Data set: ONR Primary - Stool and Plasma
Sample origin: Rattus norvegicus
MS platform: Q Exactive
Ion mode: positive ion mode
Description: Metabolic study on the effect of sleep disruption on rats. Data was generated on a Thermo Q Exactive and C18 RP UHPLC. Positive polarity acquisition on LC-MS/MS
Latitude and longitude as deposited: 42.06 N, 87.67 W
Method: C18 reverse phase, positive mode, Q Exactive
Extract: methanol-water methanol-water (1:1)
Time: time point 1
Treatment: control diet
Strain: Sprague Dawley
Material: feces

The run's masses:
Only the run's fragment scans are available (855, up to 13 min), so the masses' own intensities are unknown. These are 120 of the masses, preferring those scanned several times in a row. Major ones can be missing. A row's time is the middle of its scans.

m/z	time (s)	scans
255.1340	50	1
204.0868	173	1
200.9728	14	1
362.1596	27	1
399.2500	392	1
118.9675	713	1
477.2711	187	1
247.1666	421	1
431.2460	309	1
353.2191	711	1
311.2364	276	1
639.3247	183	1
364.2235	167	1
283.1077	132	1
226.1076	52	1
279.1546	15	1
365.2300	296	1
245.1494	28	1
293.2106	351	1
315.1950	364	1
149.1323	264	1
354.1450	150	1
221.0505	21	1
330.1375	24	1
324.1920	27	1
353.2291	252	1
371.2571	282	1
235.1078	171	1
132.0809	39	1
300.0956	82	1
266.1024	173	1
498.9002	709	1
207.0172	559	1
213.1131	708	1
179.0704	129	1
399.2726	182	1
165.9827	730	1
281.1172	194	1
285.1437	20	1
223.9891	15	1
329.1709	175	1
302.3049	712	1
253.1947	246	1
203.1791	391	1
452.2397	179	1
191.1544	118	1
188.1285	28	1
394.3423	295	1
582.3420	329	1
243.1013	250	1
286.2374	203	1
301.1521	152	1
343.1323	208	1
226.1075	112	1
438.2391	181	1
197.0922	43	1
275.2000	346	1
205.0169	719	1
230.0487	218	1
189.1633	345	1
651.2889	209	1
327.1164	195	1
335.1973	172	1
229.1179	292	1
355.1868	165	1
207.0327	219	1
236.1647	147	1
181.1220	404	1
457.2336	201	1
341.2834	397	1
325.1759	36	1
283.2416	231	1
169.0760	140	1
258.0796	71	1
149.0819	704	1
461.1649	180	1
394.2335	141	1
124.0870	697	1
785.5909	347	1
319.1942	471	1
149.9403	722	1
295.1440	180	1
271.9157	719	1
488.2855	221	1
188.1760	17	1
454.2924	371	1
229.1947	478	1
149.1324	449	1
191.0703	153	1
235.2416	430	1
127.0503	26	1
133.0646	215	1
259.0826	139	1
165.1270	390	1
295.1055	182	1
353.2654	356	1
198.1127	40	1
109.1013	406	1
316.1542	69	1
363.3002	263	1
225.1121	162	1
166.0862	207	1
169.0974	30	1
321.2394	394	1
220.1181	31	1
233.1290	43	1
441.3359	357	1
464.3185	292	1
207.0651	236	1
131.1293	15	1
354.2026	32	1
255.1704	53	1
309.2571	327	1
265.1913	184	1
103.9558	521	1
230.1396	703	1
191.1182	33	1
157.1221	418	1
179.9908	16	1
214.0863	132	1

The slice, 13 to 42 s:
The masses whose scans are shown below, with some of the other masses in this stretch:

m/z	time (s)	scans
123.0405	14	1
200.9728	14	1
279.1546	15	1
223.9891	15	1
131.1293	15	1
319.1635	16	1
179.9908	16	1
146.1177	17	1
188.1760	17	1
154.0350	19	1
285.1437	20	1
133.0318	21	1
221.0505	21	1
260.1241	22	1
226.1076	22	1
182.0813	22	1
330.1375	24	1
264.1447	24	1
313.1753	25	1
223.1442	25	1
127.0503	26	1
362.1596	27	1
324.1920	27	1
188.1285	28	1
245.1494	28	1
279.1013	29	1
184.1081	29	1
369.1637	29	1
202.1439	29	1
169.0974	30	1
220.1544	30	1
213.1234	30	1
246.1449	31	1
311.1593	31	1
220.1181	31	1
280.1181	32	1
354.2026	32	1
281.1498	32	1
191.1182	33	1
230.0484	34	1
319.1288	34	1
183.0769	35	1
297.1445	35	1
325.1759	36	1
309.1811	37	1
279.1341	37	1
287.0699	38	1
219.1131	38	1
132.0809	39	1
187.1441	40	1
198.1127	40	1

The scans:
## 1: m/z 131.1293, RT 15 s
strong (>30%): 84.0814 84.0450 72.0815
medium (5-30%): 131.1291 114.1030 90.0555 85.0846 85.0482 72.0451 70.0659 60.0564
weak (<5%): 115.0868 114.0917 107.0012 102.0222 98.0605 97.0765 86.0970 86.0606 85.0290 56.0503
Ion formula probably C5H15N4+. This ion alone may not settle the call.

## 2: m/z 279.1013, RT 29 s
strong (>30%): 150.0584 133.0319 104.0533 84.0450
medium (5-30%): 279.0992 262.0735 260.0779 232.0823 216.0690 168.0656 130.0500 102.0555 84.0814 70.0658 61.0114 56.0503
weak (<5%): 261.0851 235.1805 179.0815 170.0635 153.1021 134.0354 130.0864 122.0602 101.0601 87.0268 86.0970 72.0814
Fragment formulas: 150.0584 C5H12NO2S+, 104.0533 C4H10NS+. C10H18N2O5S, seen as [M+H]+. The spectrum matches gamma-Glutamylmethionine, N(=C(O)CCC(N)C(=O)O)C(CCSC)C(=O)O (MSI level 2).

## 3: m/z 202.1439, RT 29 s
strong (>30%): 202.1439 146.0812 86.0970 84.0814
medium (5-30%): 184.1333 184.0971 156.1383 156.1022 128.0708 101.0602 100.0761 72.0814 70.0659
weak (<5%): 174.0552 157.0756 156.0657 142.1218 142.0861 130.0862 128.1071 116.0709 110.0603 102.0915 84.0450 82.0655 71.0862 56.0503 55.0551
Ion formula C10H20NO3+; adduct and structure open. Estimated probability 1.00.

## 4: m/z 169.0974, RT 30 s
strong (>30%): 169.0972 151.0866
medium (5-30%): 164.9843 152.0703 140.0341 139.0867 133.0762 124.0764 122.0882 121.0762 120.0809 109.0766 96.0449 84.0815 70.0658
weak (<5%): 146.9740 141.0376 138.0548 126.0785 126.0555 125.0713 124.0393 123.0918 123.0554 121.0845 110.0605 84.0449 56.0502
Fragment formulas: 151.0866 C8H11N2O+, 139.0867 C7H11N2O+. Likely formula C8H12N2O2 ([M+H]+, ion C8H13N2O2+). Estimated probability 0.77.
Ranked candidates for C8H12N2O2 [M+H]+:
0.23 2-[5-(2-hydroxyethyl)pyrazin-2-yl]ethanol, OCCc1cnc(CCO)cn1
0.19 2-[3-(2-hydroxyethyl)pyrazin-2-yl]ethanol, OCCc1nccnc1CCO
0.58 something else

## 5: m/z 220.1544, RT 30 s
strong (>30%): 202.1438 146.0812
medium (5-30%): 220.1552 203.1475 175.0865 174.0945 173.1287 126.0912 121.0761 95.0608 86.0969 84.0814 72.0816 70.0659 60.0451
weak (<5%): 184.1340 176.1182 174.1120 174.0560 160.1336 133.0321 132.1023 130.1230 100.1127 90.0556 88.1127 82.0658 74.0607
Fragment formulas: 202.1438 C10H20NO3+, 146.0812 C6H12NO3+, 84.0814 C5H10N+. Likely formula C10H21NO4 ([M+H]+, ion C10H22NO4+). Estimated probability 0.97.
Ranked candidates for C10H21NO4 [M+H]+:
0.11 Miglustat, CCCCN1CC(O)C(O)C(O)C1CO
0.89 something else

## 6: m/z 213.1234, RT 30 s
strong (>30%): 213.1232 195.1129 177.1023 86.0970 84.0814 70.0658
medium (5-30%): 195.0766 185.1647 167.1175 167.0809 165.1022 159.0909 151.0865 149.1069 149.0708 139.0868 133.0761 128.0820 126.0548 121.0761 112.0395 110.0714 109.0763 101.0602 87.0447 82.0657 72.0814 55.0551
Fragment formulas: 195.1129 C10H15N2O2+, 177.1023 C10H13N2O+. Ion formula C10H17N2O3+; adduct and structure open. Estimated probability 0.97.

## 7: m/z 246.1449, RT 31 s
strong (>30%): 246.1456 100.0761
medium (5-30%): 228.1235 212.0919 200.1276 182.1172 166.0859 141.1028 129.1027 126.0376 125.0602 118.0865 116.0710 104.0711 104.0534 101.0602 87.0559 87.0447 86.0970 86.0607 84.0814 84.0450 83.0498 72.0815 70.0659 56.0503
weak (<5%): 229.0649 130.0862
Likely formula C10H19N3O4 ([M+H]+, ion C10H20N3O4+). Estimated probability 0.94.

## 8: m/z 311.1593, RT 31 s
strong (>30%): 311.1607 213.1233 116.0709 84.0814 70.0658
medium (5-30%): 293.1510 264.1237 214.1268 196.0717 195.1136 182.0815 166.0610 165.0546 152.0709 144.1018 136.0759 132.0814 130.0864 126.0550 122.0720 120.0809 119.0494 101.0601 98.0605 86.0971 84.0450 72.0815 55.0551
Likely formula C15H22N2O5 ([M+H]+, ion C15H23N2O5+). Estimated probability 0.74.
Ranked candidates for C15H22N2O5 [M+H]+:
0.11 NCCCCC(NC(Cc1ccc(O)cc1)C(=O)O)C(=O)O
0.89 something else

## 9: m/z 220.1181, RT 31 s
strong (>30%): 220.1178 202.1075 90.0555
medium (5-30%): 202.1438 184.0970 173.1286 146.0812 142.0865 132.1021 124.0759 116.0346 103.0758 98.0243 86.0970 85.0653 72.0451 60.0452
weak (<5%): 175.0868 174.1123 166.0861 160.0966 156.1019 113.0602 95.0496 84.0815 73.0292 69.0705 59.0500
[M+H]+ of pantothenic acid (C9H17NO5); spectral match. CC(C)(CO)C(O)C(=O)NCCC(=O)O

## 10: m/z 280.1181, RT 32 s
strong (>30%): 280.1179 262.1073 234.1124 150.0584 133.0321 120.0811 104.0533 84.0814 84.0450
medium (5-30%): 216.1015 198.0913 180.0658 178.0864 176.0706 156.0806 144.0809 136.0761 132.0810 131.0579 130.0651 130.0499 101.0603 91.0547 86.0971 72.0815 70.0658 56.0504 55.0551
Ion formula C14H18NO5+; adduct and structure open. Estimated probability 0.99.

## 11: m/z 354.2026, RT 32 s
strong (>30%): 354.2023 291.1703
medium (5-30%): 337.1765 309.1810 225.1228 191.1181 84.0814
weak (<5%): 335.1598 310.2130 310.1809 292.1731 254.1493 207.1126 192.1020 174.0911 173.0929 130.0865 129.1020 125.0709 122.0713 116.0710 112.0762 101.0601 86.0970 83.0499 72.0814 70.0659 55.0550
Ion formula probably C17H28N3O5+. Estimated probability 0.64.

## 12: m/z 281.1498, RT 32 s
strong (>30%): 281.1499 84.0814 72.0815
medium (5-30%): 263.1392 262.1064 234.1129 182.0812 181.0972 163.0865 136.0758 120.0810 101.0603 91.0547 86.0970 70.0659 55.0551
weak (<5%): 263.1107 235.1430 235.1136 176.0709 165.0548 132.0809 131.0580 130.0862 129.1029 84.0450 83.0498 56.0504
Assigned ions: 263.1392 C14H19N2O3+, 120.0810 C8H10N+, 84.0814 C5H10N+, 72.0815 C4H10N+. Likely formula C14H20N2O4 ([M+H]+, ion C14H21N2O4+). Estimated probability 0.73.
Ranked candidates for C14H20N2O4 [M+H]+:
0.31 2-(5-aminopentanoylamino)-3-(4-hydroxyphenyl)propanoic acid, NCCCCC(=O)NC(Cc1ccc(O)cc1)C(=O)O
0.08 Val-Tyr, CC(C)C(N)C(=O)NC(Cc1ccc(O)cc1)C(=O)O
0.61 something else

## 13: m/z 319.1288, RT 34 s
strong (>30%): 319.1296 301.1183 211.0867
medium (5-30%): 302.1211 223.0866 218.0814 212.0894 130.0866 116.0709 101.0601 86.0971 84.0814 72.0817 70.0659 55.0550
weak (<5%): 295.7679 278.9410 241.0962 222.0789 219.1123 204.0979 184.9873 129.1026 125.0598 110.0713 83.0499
Fragments: 301.1183 C16H17N2O4+, 211.0867 C13H11N2O+, 84.0814 C5H10N+. Likely formula C16H18N2O5 ([M+H]+, ion C16H19N2O5+). Estimated probability 0.80.
Ranked candidates for C16H18N2O5 [M+H]+:
0.11 1-(9H-pyrido[3,4-b]indol-1-yl)pentane-1,2,3,4,5-pentol, OCC(O)C(O)C(O)C(O)c1nccc2c1[nH]c1ccccc12 (in silico)
0.06 OCc1cc2c([nH]c3ccccc32)c(C(O)C(O)C(O)CO)n1
0.04 1-(1H-perimidin-2-yl)pentane-1,2,3,4,5-pentol, OCC(O)C(O)C(O)C(O)C1=Nc2cccc3cccc(c23)N1
0.79 something else

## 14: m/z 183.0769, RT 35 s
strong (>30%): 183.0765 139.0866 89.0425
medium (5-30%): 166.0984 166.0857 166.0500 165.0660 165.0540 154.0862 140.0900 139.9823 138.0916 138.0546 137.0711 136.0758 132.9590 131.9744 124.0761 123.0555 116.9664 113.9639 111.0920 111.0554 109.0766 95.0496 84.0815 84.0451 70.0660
Fragment formulas: 139.0866 C7H11N2O+, 137.0711 C7H9N2O+. Ion formula C8H11N2O3+; adduct and structure open. Estimated probability 0.97.

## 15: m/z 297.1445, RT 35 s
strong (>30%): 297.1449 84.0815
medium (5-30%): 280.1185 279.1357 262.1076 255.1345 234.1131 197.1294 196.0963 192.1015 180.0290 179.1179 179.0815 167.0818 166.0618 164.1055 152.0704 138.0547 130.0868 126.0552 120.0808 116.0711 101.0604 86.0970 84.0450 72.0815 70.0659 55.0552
Ion formula C14H21N2O5+; adduct and structure open. Estimated probability 0.99.

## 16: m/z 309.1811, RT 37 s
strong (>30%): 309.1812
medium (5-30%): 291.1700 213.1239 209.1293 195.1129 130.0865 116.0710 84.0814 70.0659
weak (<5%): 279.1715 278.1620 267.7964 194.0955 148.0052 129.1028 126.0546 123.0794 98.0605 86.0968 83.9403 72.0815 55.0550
Assigned product ions: 84.0814 C5H10N+, 70.0659 C4H8N+. Ion formula C16H25N2O4+; adduct and structure open. Estimated probability 0.92.

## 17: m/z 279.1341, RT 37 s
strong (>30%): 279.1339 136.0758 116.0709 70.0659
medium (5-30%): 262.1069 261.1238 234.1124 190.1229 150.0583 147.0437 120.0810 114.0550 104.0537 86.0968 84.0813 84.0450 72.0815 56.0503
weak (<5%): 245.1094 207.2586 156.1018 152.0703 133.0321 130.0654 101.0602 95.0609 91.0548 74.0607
Characteristic ions: 136.0758 tyrosine immonium. C14H18N2O4, [M+H]+: tyrosyl-proline or an isomer (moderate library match). NC(Cc1ccc(O)cc1)C(=O)N1CCCC1C(=O)O. (Organic acids and derivatives > Carboxylic acids and derivatives)

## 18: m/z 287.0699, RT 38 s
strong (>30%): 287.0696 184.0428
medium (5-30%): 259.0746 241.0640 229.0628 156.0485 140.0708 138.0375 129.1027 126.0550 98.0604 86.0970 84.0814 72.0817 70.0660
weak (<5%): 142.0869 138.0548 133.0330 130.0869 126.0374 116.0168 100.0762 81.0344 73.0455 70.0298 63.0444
Fragment formulas: 259.0746 C10H15N2O4S+, 184.0428 C8H10NO2S+. Ion formula C11H15N2O5S+; adduct and structure open. Estimated probability 0.99.

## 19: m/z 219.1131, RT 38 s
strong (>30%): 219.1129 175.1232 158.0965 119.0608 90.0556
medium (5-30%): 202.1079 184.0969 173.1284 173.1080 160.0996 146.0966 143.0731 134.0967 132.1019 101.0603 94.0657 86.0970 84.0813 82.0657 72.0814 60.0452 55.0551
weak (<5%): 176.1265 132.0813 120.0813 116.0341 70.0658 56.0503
Assigned product ions: 175.1232 C11H15N2+, 158.0965 C11H12N+, 119.0608 C7H7N2+, 90.0556 C3H8NO2+. Likely formula C12H14N2O2 ([M+H]+, ion C12H15N2O2+). Estimated probability 0.77.

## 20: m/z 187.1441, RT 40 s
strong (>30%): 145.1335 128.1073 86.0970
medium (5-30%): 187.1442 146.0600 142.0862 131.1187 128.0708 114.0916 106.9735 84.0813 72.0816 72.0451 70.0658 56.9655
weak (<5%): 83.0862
Assigned product ions: 145.1335 C7H17N2O+, 131.1187 C6H15N2O+, 128.1073 C7H14NO+, 114.0916 C6H12NO+, 86.0970 C5H12N+, 72.0451 C3H6NO+. Level 3: C9H18N2O2 | [M+H]+ | N-(5-acetamidopentyl)acetamide or isomer | CC(=O)NCCCCCNC(C)=O. Class: Organic acids and derivatives > Carboxylic acids and derivatives.

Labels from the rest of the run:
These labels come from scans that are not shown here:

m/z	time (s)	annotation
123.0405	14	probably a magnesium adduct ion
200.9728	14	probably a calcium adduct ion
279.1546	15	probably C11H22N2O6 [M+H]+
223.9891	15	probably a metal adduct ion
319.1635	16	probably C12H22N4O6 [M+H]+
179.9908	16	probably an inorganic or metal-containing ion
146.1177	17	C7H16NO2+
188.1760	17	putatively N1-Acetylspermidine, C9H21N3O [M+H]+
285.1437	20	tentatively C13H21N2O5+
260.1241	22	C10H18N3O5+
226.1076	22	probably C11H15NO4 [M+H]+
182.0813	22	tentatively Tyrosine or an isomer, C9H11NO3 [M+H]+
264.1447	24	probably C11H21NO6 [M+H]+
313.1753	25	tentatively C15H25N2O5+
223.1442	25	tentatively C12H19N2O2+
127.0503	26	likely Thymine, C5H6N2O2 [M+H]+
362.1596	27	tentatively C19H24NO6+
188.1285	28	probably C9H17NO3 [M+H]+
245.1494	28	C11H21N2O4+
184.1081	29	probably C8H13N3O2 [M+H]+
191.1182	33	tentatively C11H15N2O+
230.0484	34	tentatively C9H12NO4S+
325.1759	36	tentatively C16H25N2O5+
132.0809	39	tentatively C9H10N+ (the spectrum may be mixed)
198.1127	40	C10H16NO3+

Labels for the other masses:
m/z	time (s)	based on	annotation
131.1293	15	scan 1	tentatively C5H15N4+
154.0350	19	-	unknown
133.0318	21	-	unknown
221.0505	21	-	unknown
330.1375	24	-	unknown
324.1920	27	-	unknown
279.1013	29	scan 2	putatively gamma-Glutamylmethionine, C10H18N2O5S [M+H]+
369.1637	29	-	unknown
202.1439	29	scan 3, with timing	probably [M+H-H2O]+ of the molecule that gives 220.1544 (C10H21NO4)
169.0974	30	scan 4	probably C8H12N2O2 [M+H]+
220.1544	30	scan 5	probably C10H21NO4 [M+H]+
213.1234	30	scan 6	C10H17N2O3+
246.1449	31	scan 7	probably C10H19N3O4 [M+H]+
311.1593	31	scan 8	probably C15H22N2O5 [M+H]+
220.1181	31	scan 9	putatively pantothenic acid, C9H17NO5 [M+H]+
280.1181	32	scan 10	C14H18NO5+
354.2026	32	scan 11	tentatively C17H28N3O5+
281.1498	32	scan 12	probably C14H20N2O4 [M+H]+
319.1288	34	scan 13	probably C16H18N2O5 [M+H]+
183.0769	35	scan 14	C8H11N2O3+
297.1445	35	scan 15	C14H21N2O5+
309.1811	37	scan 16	C16H25N2O4+
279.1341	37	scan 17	tentatively tyrosyl-proline or an isomer, C14H18N2O4 [M+H]+
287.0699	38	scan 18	C11H15N2O5S+
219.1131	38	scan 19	probably C12H14N2O2 [M+H]+
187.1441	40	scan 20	tentatively N-(5-acetamidopentyl)acetamide or an isomer, C9H18N2O2 [M+H]+

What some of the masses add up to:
- At 30 s, 2 masses probably come from one molecule, C10H21NO4: 220.1544 [M+H]+ and 202.1439 [M+H-H2O]+.